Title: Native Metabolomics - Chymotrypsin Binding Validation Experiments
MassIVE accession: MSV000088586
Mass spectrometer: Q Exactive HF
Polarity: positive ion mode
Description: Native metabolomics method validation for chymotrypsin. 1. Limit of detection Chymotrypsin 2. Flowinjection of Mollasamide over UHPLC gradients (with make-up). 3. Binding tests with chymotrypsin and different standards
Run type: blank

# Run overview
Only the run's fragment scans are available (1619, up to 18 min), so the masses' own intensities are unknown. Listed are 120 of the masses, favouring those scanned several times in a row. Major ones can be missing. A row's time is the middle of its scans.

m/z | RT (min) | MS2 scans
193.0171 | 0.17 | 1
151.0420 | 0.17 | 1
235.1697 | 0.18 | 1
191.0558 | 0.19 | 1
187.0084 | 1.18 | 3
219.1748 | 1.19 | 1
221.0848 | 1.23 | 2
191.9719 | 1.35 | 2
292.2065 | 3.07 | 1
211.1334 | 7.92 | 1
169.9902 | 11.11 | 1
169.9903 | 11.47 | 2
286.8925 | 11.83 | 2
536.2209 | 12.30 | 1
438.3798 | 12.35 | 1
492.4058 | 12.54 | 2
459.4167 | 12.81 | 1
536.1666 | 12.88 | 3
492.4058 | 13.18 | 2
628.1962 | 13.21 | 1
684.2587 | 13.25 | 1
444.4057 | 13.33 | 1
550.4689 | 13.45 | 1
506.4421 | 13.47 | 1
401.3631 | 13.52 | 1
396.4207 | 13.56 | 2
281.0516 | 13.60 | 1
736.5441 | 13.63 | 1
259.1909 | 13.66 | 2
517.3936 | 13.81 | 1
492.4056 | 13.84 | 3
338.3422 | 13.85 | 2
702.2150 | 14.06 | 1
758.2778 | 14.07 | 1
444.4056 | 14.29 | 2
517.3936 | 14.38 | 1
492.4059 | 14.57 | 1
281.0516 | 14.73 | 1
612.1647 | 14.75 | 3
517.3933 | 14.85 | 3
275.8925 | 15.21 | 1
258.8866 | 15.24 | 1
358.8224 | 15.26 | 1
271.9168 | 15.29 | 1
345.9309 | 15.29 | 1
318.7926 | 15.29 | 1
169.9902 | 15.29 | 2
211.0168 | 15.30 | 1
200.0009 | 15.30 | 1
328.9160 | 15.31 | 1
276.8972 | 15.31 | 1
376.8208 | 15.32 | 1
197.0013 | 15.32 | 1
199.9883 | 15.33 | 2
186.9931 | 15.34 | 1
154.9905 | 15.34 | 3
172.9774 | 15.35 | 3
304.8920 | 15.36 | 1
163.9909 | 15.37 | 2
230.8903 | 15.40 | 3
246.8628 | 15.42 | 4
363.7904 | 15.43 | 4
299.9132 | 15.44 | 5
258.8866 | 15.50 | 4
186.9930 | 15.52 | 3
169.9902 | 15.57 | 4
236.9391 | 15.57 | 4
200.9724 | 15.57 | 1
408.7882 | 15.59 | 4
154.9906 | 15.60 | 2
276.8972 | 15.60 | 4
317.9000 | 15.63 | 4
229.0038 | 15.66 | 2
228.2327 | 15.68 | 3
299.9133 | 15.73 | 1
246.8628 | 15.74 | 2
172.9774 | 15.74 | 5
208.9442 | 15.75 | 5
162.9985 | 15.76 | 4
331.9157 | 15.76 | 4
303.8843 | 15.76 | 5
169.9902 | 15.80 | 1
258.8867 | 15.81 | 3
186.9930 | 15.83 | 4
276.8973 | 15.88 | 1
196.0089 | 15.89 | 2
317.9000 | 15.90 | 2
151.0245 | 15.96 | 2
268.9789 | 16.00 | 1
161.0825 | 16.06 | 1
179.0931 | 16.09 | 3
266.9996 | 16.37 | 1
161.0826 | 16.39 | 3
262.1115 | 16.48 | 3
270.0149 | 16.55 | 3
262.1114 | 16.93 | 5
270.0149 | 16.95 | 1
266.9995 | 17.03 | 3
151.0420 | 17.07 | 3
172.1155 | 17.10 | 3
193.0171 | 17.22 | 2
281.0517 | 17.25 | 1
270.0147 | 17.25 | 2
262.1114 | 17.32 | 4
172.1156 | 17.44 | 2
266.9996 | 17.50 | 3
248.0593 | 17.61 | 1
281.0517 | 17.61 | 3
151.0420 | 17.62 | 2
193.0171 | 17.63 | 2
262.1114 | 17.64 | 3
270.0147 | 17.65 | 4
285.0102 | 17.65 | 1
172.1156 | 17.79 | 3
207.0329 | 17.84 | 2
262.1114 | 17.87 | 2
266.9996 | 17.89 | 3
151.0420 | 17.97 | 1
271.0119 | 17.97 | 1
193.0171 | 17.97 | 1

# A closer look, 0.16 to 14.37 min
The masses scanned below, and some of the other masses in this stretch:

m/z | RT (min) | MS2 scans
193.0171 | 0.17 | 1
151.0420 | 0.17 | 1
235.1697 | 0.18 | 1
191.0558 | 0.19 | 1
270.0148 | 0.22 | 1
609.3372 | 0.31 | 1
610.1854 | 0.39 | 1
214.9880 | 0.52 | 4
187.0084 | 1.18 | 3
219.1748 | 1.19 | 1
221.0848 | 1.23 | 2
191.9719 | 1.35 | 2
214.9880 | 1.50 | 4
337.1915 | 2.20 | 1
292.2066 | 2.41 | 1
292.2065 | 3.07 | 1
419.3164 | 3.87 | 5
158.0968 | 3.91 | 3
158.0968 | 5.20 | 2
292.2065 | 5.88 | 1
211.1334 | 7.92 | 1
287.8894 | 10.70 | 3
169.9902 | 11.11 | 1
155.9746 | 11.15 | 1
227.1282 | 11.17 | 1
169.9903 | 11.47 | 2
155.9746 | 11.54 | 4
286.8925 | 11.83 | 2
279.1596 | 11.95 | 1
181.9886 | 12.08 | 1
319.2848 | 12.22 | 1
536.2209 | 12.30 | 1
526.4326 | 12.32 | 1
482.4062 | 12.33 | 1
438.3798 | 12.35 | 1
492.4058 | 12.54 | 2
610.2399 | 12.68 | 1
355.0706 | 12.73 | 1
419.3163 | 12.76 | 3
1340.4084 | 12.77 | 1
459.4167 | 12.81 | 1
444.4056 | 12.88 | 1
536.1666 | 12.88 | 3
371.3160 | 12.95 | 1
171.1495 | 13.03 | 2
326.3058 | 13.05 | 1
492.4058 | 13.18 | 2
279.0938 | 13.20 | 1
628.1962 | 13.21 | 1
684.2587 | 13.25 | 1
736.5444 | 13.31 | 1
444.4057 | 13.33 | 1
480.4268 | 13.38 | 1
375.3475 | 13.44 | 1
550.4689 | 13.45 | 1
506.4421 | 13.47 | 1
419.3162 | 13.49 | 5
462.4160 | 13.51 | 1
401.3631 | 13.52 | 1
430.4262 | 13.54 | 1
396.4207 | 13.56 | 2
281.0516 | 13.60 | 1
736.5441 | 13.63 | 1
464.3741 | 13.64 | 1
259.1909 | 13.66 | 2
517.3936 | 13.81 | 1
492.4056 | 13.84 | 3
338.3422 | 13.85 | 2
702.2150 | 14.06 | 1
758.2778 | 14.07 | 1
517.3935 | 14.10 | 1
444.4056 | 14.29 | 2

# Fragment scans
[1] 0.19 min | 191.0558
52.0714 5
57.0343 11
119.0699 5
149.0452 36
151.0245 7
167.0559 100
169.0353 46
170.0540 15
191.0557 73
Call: Reads as siloxane background ion.

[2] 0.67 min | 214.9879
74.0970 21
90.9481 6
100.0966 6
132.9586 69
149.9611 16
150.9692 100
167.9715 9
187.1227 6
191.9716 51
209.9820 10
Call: Reads as inorganic or metal-containing ion.

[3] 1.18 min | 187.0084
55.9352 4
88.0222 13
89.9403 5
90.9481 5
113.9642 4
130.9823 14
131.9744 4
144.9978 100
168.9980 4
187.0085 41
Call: Reads as inorganic or metal-containing ion.

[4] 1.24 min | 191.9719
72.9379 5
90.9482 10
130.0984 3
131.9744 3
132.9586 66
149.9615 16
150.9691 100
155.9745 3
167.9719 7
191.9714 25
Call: Reads as inorganic or metal-containing ion.

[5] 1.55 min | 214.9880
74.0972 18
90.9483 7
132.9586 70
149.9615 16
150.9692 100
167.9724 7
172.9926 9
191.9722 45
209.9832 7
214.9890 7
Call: Reads as inorganic or metal-containing ion.

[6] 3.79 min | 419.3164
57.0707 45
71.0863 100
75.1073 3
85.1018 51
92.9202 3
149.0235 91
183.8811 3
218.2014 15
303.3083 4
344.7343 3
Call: Candidate ion formulas, none certain: C26H43O4+ 0.86. The first would be C26H42O4 as [M+H]+. Under C26H43O4+: fragments: 149.0235 C8H5O3+, 85.1018 C6H13+, 71.0863 C5H11+, 57.0707 C4H9+. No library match.

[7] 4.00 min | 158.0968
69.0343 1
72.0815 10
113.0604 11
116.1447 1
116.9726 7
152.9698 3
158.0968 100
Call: No formula scored well. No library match.

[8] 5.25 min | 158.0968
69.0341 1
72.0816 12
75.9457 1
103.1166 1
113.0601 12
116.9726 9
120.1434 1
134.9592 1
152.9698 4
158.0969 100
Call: No formula scored well. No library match.

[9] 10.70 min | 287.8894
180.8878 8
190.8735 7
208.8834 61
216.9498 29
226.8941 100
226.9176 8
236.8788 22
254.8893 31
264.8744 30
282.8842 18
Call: Reads as inorganic or metal-containing ion.

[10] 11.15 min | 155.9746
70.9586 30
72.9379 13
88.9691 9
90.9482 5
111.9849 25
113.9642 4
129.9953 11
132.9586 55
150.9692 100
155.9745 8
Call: Reads as inorganic or metal-containing ion.

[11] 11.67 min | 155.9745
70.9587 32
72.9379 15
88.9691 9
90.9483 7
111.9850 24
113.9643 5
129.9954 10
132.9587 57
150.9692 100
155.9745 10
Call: Reads as inorganic or metal-containing ion.

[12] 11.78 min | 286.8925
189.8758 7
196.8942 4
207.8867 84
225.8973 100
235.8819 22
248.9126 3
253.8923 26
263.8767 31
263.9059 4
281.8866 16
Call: Reads as inorganic or metal-containing ion.

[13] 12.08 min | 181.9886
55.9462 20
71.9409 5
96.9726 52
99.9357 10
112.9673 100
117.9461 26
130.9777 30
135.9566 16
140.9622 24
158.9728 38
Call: Reads as inorganic or metal-containing ion.

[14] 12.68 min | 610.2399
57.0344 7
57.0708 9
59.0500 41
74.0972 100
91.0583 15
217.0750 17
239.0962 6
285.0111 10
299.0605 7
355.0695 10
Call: Reads as siloxane background ion. A better scan would help confirm this.

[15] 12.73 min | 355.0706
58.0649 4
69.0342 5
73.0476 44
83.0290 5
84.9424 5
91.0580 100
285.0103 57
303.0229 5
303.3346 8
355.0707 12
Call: Reads as siloxane background ion.

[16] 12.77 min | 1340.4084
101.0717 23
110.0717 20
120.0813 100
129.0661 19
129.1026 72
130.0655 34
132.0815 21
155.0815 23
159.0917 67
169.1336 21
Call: Small ions: 132.0815 C9H10N+, 130.0655 C9H8N+, 129.1026 C6H13N2O+, 129.0661 C5H9N2O2+, 120.0813 C8H10N+, 110.0717 C5H8N3+, 101.0717 C4H9N2O+. Commonly read as 130.0655 (indole methylene), 120.0813 (phenylalanine immonium), 110.0717 (histidine immonium), though other structures fit. No formula scored well. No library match.

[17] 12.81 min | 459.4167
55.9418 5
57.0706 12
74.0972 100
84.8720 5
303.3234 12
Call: Small ions: 74.0972 C4H12N+. Candidate ion formulas, none certain: C26H55N2O4+ 0.11. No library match.

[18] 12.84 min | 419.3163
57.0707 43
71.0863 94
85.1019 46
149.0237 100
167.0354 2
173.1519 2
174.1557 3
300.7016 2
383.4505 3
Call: Small ions: 149.0237 C8H5O3+, 85.1019 C6H13+. Commonly read as 149.0237 (phthalate), though other structures fit. No formula scored well. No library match.

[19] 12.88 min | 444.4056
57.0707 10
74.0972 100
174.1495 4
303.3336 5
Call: Tentative composition C26H54NO4+. A better scan would help confirm this.
Fragment ions: 57.0707 C4H9+ | 74.0972 C4H12N+

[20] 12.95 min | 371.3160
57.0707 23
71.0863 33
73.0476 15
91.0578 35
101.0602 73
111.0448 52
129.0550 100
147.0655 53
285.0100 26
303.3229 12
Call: [M+H]+ of C22H42O4, probably Di(2-ethylhexyl) adipate, CCCCC(CC)COC(=O)CCCCC(=O)OCC(CC)CCCC.
Fragment ions: 57.0707 C4H9+ (*CCCC) | 71.0863 C5H11+ | 101.0602 C5H9O2+ | 111.0448 C6H7O2+ | 129.0550 C6H9O3+ | 147.0655 C6H11O4+
Possible structures for C22H42O4 [M+H]+ (probability): Di(2-ethylhexyl) adipate, CCCCC(CC)COC(=O)CCCCC(=O)OCC(CC)CCCC: 0.86 | none of these: 0.14

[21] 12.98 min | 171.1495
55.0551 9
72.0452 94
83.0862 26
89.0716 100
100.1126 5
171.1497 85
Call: C9H19N2O+; most likely C9H18N2O as [M+H]+. No structure assigned.
Fragment ions: 55.0551 C4H7+ | 72.0452 C3H6NO+ (C6H13N lost) | 83.0862 C6H11+ (C3H8N2O lost) | 89.0716 C3H9N2O+ (C6H10 lost) | 100.1126 C6H14N+ (C3H5NO lost) | 171.1497 C9H19N2O+ (precursor)
Possible structures for C9H18N2O [M+H]+ (probability): 3-Cyclohexyl-1,1-dimethylurea, CN(C)C(=O)NC1CCCCC1: 0.24 | none of these: 0.76

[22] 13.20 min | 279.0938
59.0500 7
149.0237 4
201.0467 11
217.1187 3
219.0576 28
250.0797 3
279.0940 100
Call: Tentative composition C18H16OP+.

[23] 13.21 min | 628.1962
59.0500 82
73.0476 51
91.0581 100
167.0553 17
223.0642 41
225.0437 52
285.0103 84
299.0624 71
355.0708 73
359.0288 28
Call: Reads as siloxane background ion.

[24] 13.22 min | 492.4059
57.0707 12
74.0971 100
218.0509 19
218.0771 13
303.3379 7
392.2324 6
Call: Small ions: 74.0971 C4H12N+. Candidate ion formulas, none certain: C30H54NO4+ 0.44. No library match.

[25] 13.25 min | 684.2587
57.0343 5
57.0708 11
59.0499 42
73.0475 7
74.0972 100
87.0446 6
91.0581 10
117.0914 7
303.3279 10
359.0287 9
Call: Small ions: 117.0914 C6H13O2+, 87.0446 C4H7O2+, 74.0972 C4H12N+. No formula scored well. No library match.

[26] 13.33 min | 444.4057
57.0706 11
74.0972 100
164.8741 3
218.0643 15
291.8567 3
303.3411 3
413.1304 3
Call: Tentative composition C26H54NO4+. A better scan would help confirm this.
Fragment ions: 57.0706 C4H9+ | 74.0972 C4H12N+
Possible structures for C26H53NO4 [M+H]+ (probability): (1-hydroxy-3-octadecoxypropan-2-yl) N-butylcarbamate, CCCCCCCCCCCCCCCCCCOCC(CO)OC(=O)NCCCC: 0.16 | none of these: 0.84

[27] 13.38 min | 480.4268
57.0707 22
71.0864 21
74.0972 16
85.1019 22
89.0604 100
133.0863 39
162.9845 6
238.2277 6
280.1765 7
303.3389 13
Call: Tentatively 2-[2-[2-[2-(2-hexadecoxyethoxy)ethoxy]ethoxy]ethoxy]ethanol, CCCCCCCCCCCCCCCCOCCOCCOCCOCCOCCO or a related isomer (C26H54O6, [M+NH4]+).
Fragment ions: 57.0707 C4H9+ | 71.0864 C5H11+ | 85.1019 C6H13+

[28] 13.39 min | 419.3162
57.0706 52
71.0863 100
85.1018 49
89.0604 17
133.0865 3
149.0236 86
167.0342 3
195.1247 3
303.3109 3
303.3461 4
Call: Small ions: 149.0236 C8H5O3+, 89.0604 C4H9O2+, 85.1018 C6H13+, 71.0863 C5H11+. Commonly read as 149.0236 (phthalate), 89.0604 (polyethylene glycol unit), though other structures fit. No formula scored well. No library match.

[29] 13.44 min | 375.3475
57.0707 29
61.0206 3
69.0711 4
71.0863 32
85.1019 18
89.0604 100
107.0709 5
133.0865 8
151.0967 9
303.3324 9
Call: Tentatively 1-[2-[2-(2-butoxyethoxy)ethoxy]ethoxy]dodecane, CCCCCCCCCCCCOCCOCCOCCOCCCC or a related isomer (C22H46O4, [M+H]+). Class: Organooxygen compounds.
Fragment ions: 57.0707 C4H9+ | 71.0863 C5H11+ | 85.1019 C6H13+ | 107.0709 C4H11O3+ | 151.0967 C6H15O4+

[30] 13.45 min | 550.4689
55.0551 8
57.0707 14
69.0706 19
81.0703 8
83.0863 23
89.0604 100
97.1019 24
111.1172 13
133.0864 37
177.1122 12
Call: Tentatively CCCCCCCCC=CCCCCCCCCOCCOCCOCCOCCOCCOCCO or a related isomer (C30H60O7, [M+NH4]+). Class: Organooxygen compounds.
Fragment ions: 55.0551 C4H7+ | 57.0707 C4H9+ | 69.0706 C5H9+ | 81.0703 C6H9+ | 83.0863 C6H11+ | 97.1019 C7H13+ | 111.1172 C8H15+

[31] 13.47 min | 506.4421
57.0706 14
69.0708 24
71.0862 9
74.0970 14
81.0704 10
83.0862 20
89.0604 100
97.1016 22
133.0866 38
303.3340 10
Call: Tentatively CCCCCCCCC=CCCCCCCCCOCCOCCOCCOCCOCCO or a related isomer (C28H56O6, [M+NH4]+). Class: Organooxygen compounds.
Fragment ions: 57.0706 C4H9+ | 69.0708 C5H9+ | 71.0862 C5H11+ | 81.0704 C6H9+ | 83.0862 C6H11+ | 97.1016 C7H13+

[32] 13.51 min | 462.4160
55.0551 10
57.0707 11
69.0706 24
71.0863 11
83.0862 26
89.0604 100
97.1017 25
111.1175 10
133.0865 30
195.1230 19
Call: Tentatively 2-[2-[2-(2-octadec-9-enoxyethoxy)ethoxy]ethoxy]ethanol, CCCCCCCCC=CCCCCCCCCOCCOCCOCCOCCO or a related isomer (C26H52O5, [M+NH4]+). Class: Organooxygen compounds.
Fragment ions: 55.0551 C4H7+ | 57.0707 C4H9+ | 69.0706 C5H9+ | 71.0863 C5H11+ | 83.0862 C6H11+ | 97.1017 C7H13+ | 111.1175 C8H15+ | 195.1230 C8H19O5+

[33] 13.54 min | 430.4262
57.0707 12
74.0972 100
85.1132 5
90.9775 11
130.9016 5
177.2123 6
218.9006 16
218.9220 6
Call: Tentative composition C26H56NO3+. A better scan would help confirm this.
Fragment ions: 57.0707 C4H9+

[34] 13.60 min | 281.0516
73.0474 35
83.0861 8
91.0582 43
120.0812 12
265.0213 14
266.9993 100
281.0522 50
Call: Reads as siloxane background ion.

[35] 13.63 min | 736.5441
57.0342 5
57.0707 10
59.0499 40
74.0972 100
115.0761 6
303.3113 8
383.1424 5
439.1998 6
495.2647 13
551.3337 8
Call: Small ions: 115.0761 C6H11O2+, 74.0972 C4H12N+, 57.0342 C3H5O+. No formula scored well. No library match.

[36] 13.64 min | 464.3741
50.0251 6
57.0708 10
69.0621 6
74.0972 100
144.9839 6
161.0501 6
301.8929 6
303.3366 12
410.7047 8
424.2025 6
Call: Tentative composition C28H50NO4+.
Fragment ions: 57.0708 C4H9+ | 74.0972 C4H12N+

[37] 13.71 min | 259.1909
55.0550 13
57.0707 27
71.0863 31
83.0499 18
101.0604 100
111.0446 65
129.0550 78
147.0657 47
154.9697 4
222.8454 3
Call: Likely Mono(2-ethylhexyl) adipate, CCCCC(CC)COC(=O)CCCCC(=O)O or a close isomer (C14H26O4, [M+H]+).
Fragment ions: 55.0550 C4H7+ | 57.0707 C4H9+ | 71.0863 C5H11+ | 83.0499 C5H7O+ | 101.0604 C5H9O2+ | 111.0446 C6H7O2+ | 129.0550 C6H9O3+ | 147.0657 C6H11O4+
Possible structures for C14H26O4 [M+H]+ (probability): Mono(2-ethylhexyl) adipate, CCCCC(CC)COC(=O)CCCCC(=O)O: 0.40 | Diisobutyl adipate, CC(C)COC(=O)CCCCC(=O)OCC(C)C: 0.04 | none of these: 0.56

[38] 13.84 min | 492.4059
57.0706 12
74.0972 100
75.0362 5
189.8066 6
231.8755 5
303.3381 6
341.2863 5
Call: Candidate ion formulas, none certain: C30H54NO4+ 0.61. The first would be C30H53NO4 as [M+H]+. Under C30H54NO4+: fragments: 74.0972 C4H12N+, 57.0706 C4H9+. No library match.

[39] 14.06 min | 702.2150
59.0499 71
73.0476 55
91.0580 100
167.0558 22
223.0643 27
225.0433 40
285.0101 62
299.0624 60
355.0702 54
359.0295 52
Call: Reads as siloxane background ion.

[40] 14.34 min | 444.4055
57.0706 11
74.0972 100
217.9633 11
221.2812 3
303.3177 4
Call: Candidate ion formulas, none certain: C26H54NO4+ 0.66. Under C26H54NO4+: fragment formulas: 74.0972 C4H12N+, 57.0706 C4H9+. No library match.

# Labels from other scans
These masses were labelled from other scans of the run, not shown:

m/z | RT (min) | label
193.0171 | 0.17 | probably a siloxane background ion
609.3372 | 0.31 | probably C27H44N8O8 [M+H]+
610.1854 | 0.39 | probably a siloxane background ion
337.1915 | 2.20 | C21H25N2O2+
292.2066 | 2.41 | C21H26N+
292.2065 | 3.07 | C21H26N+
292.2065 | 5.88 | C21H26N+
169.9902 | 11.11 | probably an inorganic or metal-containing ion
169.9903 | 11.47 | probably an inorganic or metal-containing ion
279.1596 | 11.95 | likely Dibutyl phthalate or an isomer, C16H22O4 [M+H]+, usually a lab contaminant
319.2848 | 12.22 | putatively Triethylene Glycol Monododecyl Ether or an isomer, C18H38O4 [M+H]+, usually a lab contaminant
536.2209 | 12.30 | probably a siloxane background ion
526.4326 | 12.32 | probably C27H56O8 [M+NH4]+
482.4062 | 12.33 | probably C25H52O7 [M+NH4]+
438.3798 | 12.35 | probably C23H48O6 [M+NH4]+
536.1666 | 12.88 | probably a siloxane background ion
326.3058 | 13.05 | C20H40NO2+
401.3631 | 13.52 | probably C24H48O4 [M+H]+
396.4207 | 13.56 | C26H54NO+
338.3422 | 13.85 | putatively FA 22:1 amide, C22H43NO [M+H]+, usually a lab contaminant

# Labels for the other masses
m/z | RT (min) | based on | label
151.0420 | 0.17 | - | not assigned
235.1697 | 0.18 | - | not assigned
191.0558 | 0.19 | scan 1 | probably a siloxane background ion
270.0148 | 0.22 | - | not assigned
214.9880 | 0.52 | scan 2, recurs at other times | probably an inorganic or metal-containing ion (perhaps background, or a peak's tail)
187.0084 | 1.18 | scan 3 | probably an inorganic or metal-containing ion
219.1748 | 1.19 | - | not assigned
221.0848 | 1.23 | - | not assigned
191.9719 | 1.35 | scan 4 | probably an inorganic or metal-containing ion
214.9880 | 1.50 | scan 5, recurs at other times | probably an inorganic or metal-containing ion (perhaps background, or a peak's tail)
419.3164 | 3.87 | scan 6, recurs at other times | not assigned (perhaps background, or a peak's tail)
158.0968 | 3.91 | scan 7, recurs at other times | not assigned (perhaps background, or a peak's tail)
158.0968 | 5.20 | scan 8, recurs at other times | not assigned (perhaps background, or a peak's tail)
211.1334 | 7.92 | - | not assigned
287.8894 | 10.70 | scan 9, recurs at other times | probably an inorganic or metal-containing ion (perhaps background, or a peak's tail)
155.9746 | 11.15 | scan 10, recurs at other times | probably an inorganic or metal-containing ion (perhaps background, or a peak's tail)
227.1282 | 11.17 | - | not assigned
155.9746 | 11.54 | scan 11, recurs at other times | probably an inorganic or metal-containing ion (perhaps background, or a peak's tail)
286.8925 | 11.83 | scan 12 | probably an inorganic or metal-containing ion
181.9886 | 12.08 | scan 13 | probably an inorganic or metal-containing ion
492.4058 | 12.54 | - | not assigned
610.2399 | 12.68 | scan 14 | probably a siloxane background ion
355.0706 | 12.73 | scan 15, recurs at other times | probably a siloxane background ion (perhaps background, or a peak's tail)
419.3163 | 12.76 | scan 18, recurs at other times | not assigned (perhaps background, or a peak's tail)
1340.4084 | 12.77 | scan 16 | not assigned
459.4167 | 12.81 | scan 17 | not assigned
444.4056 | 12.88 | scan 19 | tentatively C26H54NO4+
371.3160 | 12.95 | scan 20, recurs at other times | likely Di(2-ethylhexyl) adipate, C22H42O4 [M+H]+, usually a lab contaminant (perhaps background, or a peak's tail)
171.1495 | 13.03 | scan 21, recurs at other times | probably C9H18N2O [M+H]+ (perhaps background, or a peak's tail)
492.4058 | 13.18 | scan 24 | not assigned
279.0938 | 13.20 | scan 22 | tentatively C18H16OP+
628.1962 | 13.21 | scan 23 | probably a siloxane background ion
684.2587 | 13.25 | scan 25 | not assigned
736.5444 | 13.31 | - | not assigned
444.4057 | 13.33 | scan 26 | tentatively C26H54NO4+
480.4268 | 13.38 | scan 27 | tentatively 2-[2-[2-[2-(2-hexadecoxyethoxy)ethoxy]ethoxy]ethoxy]ethanol or an isomer, C26H54O6 [M+NH4]+, usually a lab contaminant
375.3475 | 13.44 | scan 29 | tentatively 1-[2-[2-(2-butoxyethoxy)ethoxy]ethoxy]dodecane or an isomer, C22H46O4 [M+H]+, usually a lab contaminant
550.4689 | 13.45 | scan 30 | tentatively CCCCCCCCC=CCCCCCCCCOCCOCCOCCOCCOCCOCCO or an isomer, C30H60O7 [M+NH4]+, usually a lab contaminant
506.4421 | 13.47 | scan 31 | tentatively CCCCCCCCC=CCCCCCCCCOCCOCCOCCOCCOCCO or an isomer, C28H56O6 [M+NH4]+, usually a lab contaminant
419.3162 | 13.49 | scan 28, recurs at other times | not assigned (perhaps background, or a peak's tail)
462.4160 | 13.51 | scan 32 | tentatively 2-[2-[2-(2-octadec-9-enoxyethoxy)ethoxy]ethoxy]ethanol or an isomer, C26H52O5 [M+NH4]+, usually a lab contaminant
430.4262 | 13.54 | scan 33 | tentatively C26H56NO3+
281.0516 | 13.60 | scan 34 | probably a siloxane background ion
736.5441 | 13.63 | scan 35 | not assigned
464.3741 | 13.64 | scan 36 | tentatively C28H50NO4+
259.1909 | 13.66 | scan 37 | likely Mono(2-ethylhexyl) adipate or an isomer, C14H26O4 [M+H]+, usually a lab contaminant
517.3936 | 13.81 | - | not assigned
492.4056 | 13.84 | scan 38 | not assigned
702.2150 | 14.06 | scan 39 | probably a siloxane background ion
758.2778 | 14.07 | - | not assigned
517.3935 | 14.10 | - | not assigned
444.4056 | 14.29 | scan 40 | not assigned